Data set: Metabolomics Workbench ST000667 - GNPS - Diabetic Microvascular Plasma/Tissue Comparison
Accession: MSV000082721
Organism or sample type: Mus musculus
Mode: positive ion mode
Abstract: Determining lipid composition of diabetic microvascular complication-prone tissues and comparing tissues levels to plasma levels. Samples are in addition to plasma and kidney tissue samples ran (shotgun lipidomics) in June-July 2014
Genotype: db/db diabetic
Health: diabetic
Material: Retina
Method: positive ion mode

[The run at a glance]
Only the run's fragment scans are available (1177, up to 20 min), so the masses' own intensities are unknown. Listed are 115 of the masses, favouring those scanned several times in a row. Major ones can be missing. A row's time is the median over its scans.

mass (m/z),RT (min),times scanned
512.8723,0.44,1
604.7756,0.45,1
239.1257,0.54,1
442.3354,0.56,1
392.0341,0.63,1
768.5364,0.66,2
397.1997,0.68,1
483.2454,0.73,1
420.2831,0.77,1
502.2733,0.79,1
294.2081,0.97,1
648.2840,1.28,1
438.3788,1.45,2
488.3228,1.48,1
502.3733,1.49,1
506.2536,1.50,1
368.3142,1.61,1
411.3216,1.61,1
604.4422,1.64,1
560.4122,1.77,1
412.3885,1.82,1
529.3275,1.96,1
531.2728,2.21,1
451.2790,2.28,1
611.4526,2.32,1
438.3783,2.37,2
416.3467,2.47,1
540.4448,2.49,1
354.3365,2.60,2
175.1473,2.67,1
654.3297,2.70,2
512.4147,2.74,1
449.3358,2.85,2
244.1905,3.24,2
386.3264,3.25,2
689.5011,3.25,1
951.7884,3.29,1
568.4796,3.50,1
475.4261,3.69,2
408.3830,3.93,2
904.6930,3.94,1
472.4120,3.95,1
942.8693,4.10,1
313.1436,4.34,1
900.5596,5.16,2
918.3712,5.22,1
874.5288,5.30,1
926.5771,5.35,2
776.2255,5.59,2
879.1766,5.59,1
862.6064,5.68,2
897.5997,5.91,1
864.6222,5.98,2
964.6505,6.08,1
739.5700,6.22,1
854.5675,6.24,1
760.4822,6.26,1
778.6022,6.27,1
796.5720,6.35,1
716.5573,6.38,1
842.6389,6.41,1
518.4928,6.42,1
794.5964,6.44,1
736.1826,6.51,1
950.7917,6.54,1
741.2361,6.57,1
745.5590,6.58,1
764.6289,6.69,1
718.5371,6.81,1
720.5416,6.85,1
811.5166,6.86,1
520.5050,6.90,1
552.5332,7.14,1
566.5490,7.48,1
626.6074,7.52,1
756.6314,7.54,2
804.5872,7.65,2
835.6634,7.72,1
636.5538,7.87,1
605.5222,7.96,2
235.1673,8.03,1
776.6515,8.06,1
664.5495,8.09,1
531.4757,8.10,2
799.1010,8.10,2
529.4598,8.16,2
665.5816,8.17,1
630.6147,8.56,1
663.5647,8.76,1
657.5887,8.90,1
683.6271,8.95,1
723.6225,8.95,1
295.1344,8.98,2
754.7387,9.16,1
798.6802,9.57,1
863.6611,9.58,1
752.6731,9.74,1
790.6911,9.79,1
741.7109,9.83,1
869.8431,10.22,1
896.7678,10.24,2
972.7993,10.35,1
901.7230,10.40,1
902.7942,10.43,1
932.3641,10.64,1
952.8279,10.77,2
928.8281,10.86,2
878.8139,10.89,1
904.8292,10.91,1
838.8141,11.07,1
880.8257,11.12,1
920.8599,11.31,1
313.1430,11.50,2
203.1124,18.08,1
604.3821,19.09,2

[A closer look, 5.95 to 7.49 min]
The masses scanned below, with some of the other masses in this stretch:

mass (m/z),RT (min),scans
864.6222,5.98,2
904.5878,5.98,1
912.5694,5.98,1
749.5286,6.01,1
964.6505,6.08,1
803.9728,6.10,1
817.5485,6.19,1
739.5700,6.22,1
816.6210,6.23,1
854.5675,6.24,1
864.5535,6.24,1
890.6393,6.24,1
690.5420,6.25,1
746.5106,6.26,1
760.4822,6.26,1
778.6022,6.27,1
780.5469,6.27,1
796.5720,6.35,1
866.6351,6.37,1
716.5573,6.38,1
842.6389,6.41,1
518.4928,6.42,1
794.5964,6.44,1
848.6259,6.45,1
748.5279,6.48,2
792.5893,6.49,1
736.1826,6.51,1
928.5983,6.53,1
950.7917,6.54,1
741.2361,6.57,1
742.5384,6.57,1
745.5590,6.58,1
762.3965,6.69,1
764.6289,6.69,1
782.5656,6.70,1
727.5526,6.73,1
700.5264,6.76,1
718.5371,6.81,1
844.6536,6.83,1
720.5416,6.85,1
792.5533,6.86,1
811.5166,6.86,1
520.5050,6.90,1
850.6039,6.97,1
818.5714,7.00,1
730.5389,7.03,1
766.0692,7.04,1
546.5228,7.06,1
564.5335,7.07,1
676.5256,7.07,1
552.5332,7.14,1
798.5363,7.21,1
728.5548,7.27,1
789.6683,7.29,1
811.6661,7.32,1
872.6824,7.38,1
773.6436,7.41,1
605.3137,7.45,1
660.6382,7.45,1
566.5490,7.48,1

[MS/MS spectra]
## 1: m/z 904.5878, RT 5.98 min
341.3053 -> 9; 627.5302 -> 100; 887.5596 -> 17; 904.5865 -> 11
Lipid: PI 38:4 (C47H83O13P, [M+NH4]+).
Peaks:
- 341.3053 = C21H41O3+
- 887.5596 = C47H84O13P+ loss of NH3
- 904.5865 = C47H87NO13P+ (precursor)

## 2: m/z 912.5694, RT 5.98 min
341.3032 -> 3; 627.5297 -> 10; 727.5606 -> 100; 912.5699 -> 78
Fragments are those of a phosphatidylserine. Mass fits PS 46:10, C52H82NO10P, as [M+H]+.

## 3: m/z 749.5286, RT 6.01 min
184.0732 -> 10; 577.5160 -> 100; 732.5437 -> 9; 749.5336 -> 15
Ion C40H78O10P+, likely [M+H]+ of C40H77O10P; structure open.
Peaks:
- 577.5160 = C37H69O4+ loss of C3H9O6P
- 749.5336 = C40H78O10P+ (precursor)

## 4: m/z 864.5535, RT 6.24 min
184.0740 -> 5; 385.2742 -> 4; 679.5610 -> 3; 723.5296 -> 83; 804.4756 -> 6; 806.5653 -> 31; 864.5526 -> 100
Tentative composition C51H79NO8P+.

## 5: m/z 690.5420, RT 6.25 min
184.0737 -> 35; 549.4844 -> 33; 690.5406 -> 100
[M+H]+ of PC O-30:1, C38H76NO7P.
Peaks:
- 184.0737 = C5H15NO4P+
- 690.5406 = C38H77NO7P+ (precursor)

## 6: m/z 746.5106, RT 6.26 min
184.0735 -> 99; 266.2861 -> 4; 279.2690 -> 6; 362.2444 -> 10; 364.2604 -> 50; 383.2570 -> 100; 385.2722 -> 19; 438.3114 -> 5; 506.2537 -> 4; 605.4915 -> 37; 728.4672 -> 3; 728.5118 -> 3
Formula only (level 4): ion C43H73NO7P+; adduct uncertain.
Peaks:
- 184.0735 = C5H15NO4P+
- 279.2690 = C19H35O+
- 362.2444 = C18H37NO4P+
- 364.2604 = C18H39NO4P+
- 438.3114 = C25H45NO3P+

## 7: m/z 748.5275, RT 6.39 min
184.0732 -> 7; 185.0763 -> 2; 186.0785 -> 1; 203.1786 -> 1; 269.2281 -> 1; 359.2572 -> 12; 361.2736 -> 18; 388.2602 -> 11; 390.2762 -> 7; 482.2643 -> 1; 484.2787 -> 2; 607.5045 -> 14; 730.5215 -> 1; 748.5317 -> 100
Composition C43H75NO7P+; not identified further. Likely class: Glycerophospholipids.
Peaks:
- 184.0732 = C5H15NO4P+
- 203.1786 = C15H23+
- 359.2572 = C23H35O3+
- 361.2736 = C23H37O3+
- 388.2602 = C20H39NO4P+
- 390.2762 = C20H41NO4P+
- 482.2643 = C25H41NO6P+
- 748.5317 = C43H75NO7P+ (precursor)

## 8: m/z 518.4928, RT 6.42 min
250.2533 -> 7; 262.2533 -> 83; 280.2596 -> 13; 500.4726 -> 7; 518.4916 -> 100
Ion C34H64NO2+, likely [M+H-H2O]+ of C34H65NO3; structure open.
Peaks:
- 250.2533 = C17H32N+
- 262.2533 = C18H32N+
- 518.4916 = C34H64NO2+ (precursor)

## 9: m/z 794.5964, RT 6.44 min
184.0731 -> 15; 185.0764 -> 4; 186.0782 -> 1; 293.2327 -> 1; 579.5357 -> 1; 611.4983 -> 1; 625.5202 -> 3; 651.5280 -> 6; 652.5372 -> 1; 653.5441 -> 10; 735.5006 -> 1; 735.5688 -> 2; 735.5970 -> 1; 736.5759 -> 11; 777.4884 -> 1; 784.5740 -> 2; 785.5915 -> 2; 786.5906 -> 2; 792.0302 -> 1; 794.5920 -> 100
Likely the lipid PC O-38:6 (C46H82NO7P, [M+H]+). What was isolated is the M+2 isotope of that ion.

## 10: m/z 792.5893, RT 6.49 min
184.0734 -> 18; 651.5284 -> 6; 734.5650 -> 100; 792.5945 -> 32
Likely the lipid PC O-38:6 (C46H82NO7P, [M+H]+).
Peaks:
- 184.0734 = C5H15NO4P+
- 734.5650 = C44H79O6P+•
- 792.5945 = C46H83NO7P+ (precursor)

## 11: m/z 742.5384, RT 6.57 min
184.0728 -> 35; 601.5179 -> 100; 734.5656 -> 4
Composition C41H77NO8P+; not identified further. Likely class: Glycerophospholipids.
Peaks:
- 184.0728 = C5H15NO4P+
- 601.5179 = C39H69O4+ loss of C2H8NO4P

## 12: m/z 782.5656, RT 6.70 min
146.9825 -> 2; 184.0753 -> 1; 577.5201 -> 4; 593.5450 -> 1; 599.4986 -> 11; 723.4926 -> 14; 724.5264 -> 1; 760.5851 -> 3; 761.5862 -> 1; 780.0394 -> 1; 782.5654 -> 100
Composition C42H82NNaO8P+; not identified further. Likely class: Glycerophospholipids.
Peaks:
- 146.9825 = C2H5NaO4P+
- 184.0753 = C12H10NO+
- 577.5201 = C37H69O4+
- 723.4926 = C39H73NaO8P+ loss of C3H9N
- 782.5654 = C42H82NNaO8P+ (precursor)

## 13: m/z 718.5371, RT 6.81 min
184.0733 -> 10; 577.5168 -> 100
Composition C39H77NO8P+; not identified further. Likely class: Glycerophospholipids.
Peaks:
- 184.0733 = C5H15NO4P+
- 577.5168 = C37H69O4+ loss of C2H8NO4P

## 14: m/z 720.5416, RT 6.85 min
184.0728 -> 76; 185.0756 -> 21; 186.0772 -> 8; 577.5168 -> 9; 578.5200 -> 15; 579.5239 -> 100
Composition C39H77NO8P+; not identified further. Likely class: Glycerophospholipids. What was isolated is the M+2 isotope of that ion.

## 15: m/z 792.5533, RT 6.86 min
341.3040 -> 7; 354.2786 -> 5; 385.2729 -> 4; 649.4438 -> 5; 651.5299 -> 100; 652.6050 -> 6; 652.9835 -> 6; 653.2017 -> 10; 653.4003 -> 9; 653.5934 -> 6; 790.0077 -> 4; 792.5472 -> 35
Fragments are those of a phosphatidylethanolamine. Mass fits PE 40:6, C45H78NO8P, as [M+H]+.
Peaks:
- 341.3040 = C21H41O3+
- 652.6050 = C44H78NO2+ loss of CHO6P
- 792.5472 = C45H79NO8P+ (precursor)

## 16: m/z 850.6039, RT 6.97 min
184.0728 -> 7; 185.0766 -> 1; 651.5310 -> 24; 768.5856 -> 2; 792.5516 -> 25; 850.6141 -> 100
Tentative composition C47H90KNO7P+. Another ion of the same compound would help confirm this.
Peaks:
- 768.5856 = C46H84KNO3P+
- 850.6141 = C47H90KNO7P+ (precursor)

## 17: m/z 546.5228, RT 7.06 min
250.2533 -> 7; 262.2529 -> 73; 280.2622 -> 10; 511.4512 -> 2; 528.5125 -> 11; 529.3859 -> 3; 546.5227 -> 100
Composition C36H68NO2+; not identified further. Likely class: Fatty Acyls.
Peaks:
- 250.2533 = C17H32N+
- 262.2529 = C18H32N+
- 280.2622 = C18H34NO+
- 528.5125 = C36H66NO+ loss of H2O
- 546.5227 = C36H68NO2+ (precursor)

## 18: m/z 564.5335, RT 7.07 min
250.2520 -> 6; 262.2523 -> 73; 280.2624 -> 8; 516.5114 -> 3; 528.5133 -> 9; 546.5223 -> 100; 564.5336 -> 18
A weak lead: Cer 36:2;O2, C36H69NO3, [M+H]+.
Peaks:
- 250.2520 = C17H32N+
- 262.2523 = C18H32N+
- 280.2624 = C18H34NO+
- 528.5133 = C36H66NO+ loss of 2 H2O
- 546.5223 = C36H68NO2+ loss of H2O
- 564.5336 = C36H70NO3+ (precursor)

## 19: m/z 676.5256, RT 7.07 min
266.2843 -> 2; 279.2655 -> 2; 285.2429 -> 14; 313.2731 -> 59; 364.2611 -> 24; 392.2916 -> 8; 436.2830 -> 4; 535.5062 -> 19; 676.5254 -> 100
C37H74NO7P, [M+H]+: PE O-32:1 or an isomer (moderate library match). (ether phosphatidylethanolamine).
Peaks:
- 266.2843 = C18H36N+
- 285.2429 = C17H33O3+
- 313.2731 = C19H37O3+
- 364.2611 = C18H39NO4P+
- 392.2916 = C20H43NO4P+
- 676.5254 = C37H75NO7P+ (precursor)

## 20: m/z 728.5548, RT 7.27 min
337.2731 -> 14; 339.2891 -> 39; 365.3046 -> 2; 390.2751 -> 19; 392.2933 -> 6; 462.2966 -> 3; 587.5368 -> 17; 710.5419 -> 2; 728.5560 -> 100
Ion C41H79NO7P+, likely [M+H]+ of C41H78NO7P; structure open. Likely class: Glycerophospholipids.
Peaks:
- 337.2731 = C21H37O3+
- 339.2891 = C21H39O3+
- 365.3046 = C23H41O3+
- 390.2751 = C20H41NO4P+
- 462.2966 = C23H45NO6P+
- 587.5368 = C39H71O3+ loss of C2H8NO4P
- 728.5560 = C41H79NO7P+ (precursor)

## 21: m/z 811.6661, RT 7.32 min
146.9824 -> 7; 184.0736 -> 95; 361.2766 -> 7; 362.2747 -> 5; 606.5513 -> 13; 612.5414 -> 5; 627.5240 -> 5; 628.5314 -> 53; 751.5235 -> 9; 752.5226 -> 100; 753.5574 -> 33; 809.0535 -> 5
Composition C47H92N2O6P+; not identified further. Likely class: Sphingolipids. A better scan would help confirm this.
Peaks:
- 184.0736 = C5H15NO4P+
- 627.5240 = C36H72N2O4P+ loss of C11H20O2

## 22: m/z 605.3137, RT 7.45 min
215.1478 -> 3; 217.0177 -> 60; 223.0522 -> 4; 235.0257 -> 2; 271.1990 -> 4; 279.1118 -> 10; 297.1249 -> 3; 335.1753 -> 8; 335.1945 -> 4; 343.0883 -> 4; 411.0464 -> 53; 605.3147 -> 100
[M+H]+ of C33H50O6P2; a weak lead is Bis (2,4-di-tert-butylphenyl) pentaerythritol diphosphite, CC(C)(C)c1ccc(OP2OCC3(CO2)COP(Oc2ccc(C(C)(C)C)cc2C(C)(C)C)OC3)c(C(C)(C)C)c1 or something close to it.
Ranked candidates for C33H50O6P2 [M+H]+:
- Bis (2,4-di-tert-butylphenyl) pentaerythritol diphosphite, CC(C)(C)c1ccc(OP2OCC3(CO2)COP(Oc2ccc(C(C)(C)C)cc2C(C)(C)C)OC3)c(C(C)(C)C)c1, p=0.47
- CC(C)Cc1ccc(OP2OCC3(COP(Oc4ccc(C(C)(C)C)cc4CC(C)C)OC3)CO2)c(C(C)(C)C)c1, p=0.08
- not listed, p=0.45
Peaks:
- 217.0177 = C8H11O3P2+
- 223.0522 = C11H12O3P+
- 279.1118 = C8H25O6P2+
- 605.3147 = C33H51O6P2+ (precursor)

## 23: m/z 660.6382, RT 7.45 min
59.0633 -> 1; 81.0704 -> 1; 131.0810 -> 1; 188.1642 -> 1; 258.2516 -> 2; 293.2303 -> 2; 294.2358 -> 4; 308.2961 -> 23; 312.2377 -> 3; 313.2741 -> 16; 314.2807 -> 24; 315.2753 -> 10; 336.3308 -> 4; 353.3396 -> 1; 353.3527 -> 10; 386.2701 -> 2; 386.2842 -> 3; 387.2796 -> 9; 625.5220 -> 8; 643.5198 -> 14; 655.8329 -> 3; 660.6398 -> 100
Fragments with one fitting formula: 81.0704 C6H9+. Formula candidates: C42H82N3O2+, score 0.37.

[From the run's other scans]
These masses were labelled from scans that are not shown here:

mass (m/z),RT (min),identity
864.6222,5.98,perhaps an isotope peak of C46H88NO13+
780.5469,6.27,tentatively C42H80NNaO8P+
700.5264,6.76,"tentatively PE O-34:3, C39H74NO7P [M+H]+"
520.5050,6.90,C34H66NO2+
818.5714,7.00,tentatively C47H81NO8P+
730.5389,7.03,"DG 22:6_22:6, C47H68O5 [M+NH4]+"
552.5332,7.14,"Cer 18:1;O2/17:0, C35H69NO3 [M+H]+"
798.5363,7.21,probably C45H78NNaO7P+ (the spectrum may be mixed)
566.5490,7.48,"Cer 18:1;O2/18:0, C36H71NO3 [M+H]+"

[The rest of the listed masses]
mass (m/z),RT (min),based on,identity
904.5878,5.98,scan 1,"PI 38:4, C47H83O13P [M+NH4]+"
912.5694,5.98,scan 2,"PS 46:10, C52H82NO10P [M+H]+"
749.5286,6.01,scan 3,probably C40H77O10P [M+H]+
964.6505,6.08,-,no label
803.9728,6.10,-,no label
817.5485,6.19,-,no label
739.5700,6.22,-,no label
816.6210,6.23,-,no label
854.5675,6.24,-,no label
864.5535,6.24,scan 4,tentatively C51H79NO8P+
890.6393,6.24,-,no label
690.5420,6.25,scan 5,"PC O-30:1, C38H76NO7P [M+H]+"
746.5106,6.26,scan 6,C43H73NO7P+
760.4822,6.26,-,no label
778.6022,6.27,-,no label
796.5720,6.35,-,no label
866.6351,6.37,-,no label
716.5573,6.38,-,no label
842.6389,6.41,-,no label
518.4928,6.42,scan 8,probably C34H65NO3 [M+H-H2O]+
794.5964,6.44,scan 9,perhaps an isotope peak of C46H83NO7P+
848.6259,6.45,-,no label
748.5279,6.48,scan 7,C43H75NO7P+
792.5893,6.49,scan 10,"likely PC O-38:6, C46H82NO7P [M+H]+"
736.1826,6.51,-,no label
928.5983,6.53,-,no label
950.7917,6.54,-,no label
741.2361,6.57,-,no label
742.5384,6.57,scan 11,C41H77NO8P+
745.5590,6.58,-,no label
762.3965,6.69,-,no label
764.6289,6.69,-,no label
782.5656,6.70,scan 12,C42H82NNaO8P+
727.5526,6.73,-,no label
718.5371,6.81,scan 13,C39H77NO8P+
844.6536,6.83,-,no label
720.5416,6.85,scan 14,perhaps an isotope peak of C39H77NO8P+
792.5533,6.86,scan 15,"PE 40:6, C45H78NO8P [M+H]+"
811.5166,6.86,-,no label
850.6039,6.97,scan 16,tentatively C47H90KNO7P+
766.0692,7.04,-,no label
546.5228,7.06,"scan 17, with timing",probably [M+H-H2O]+ of the molecule that gives 564.5335 (tentatively Cer 36:2;O2)
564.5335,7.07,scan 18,"tentatively Cer 36:2;O2, C36H69NO3 [M+H]+"
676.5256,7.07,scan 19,"tentatively PE O-32:1 or an isomer, C37H74NO7P [M+H]+"
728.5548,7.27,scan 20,probably C41H78NO7P [M+H]+
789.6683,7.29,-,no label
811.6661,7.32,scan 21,probably C47H92N2O6P+
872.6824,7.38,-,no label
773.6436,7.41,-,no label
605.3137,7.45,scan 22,"tentatively Bis (2,4-di-tert-butylphenyl) pentaerythritol diphosphite or an isomer, C33H50O6P2 [M+H]+, usually a lab contaminant"
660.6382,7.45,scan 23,no label

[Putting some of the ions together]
- At 7.07 min, 2 masses probably come from one molecule, tentatively Cer 36:2;O2 (C36H69NO3): 564.5335 [M+H]+ and 546.5228 [M+H-H2O]+.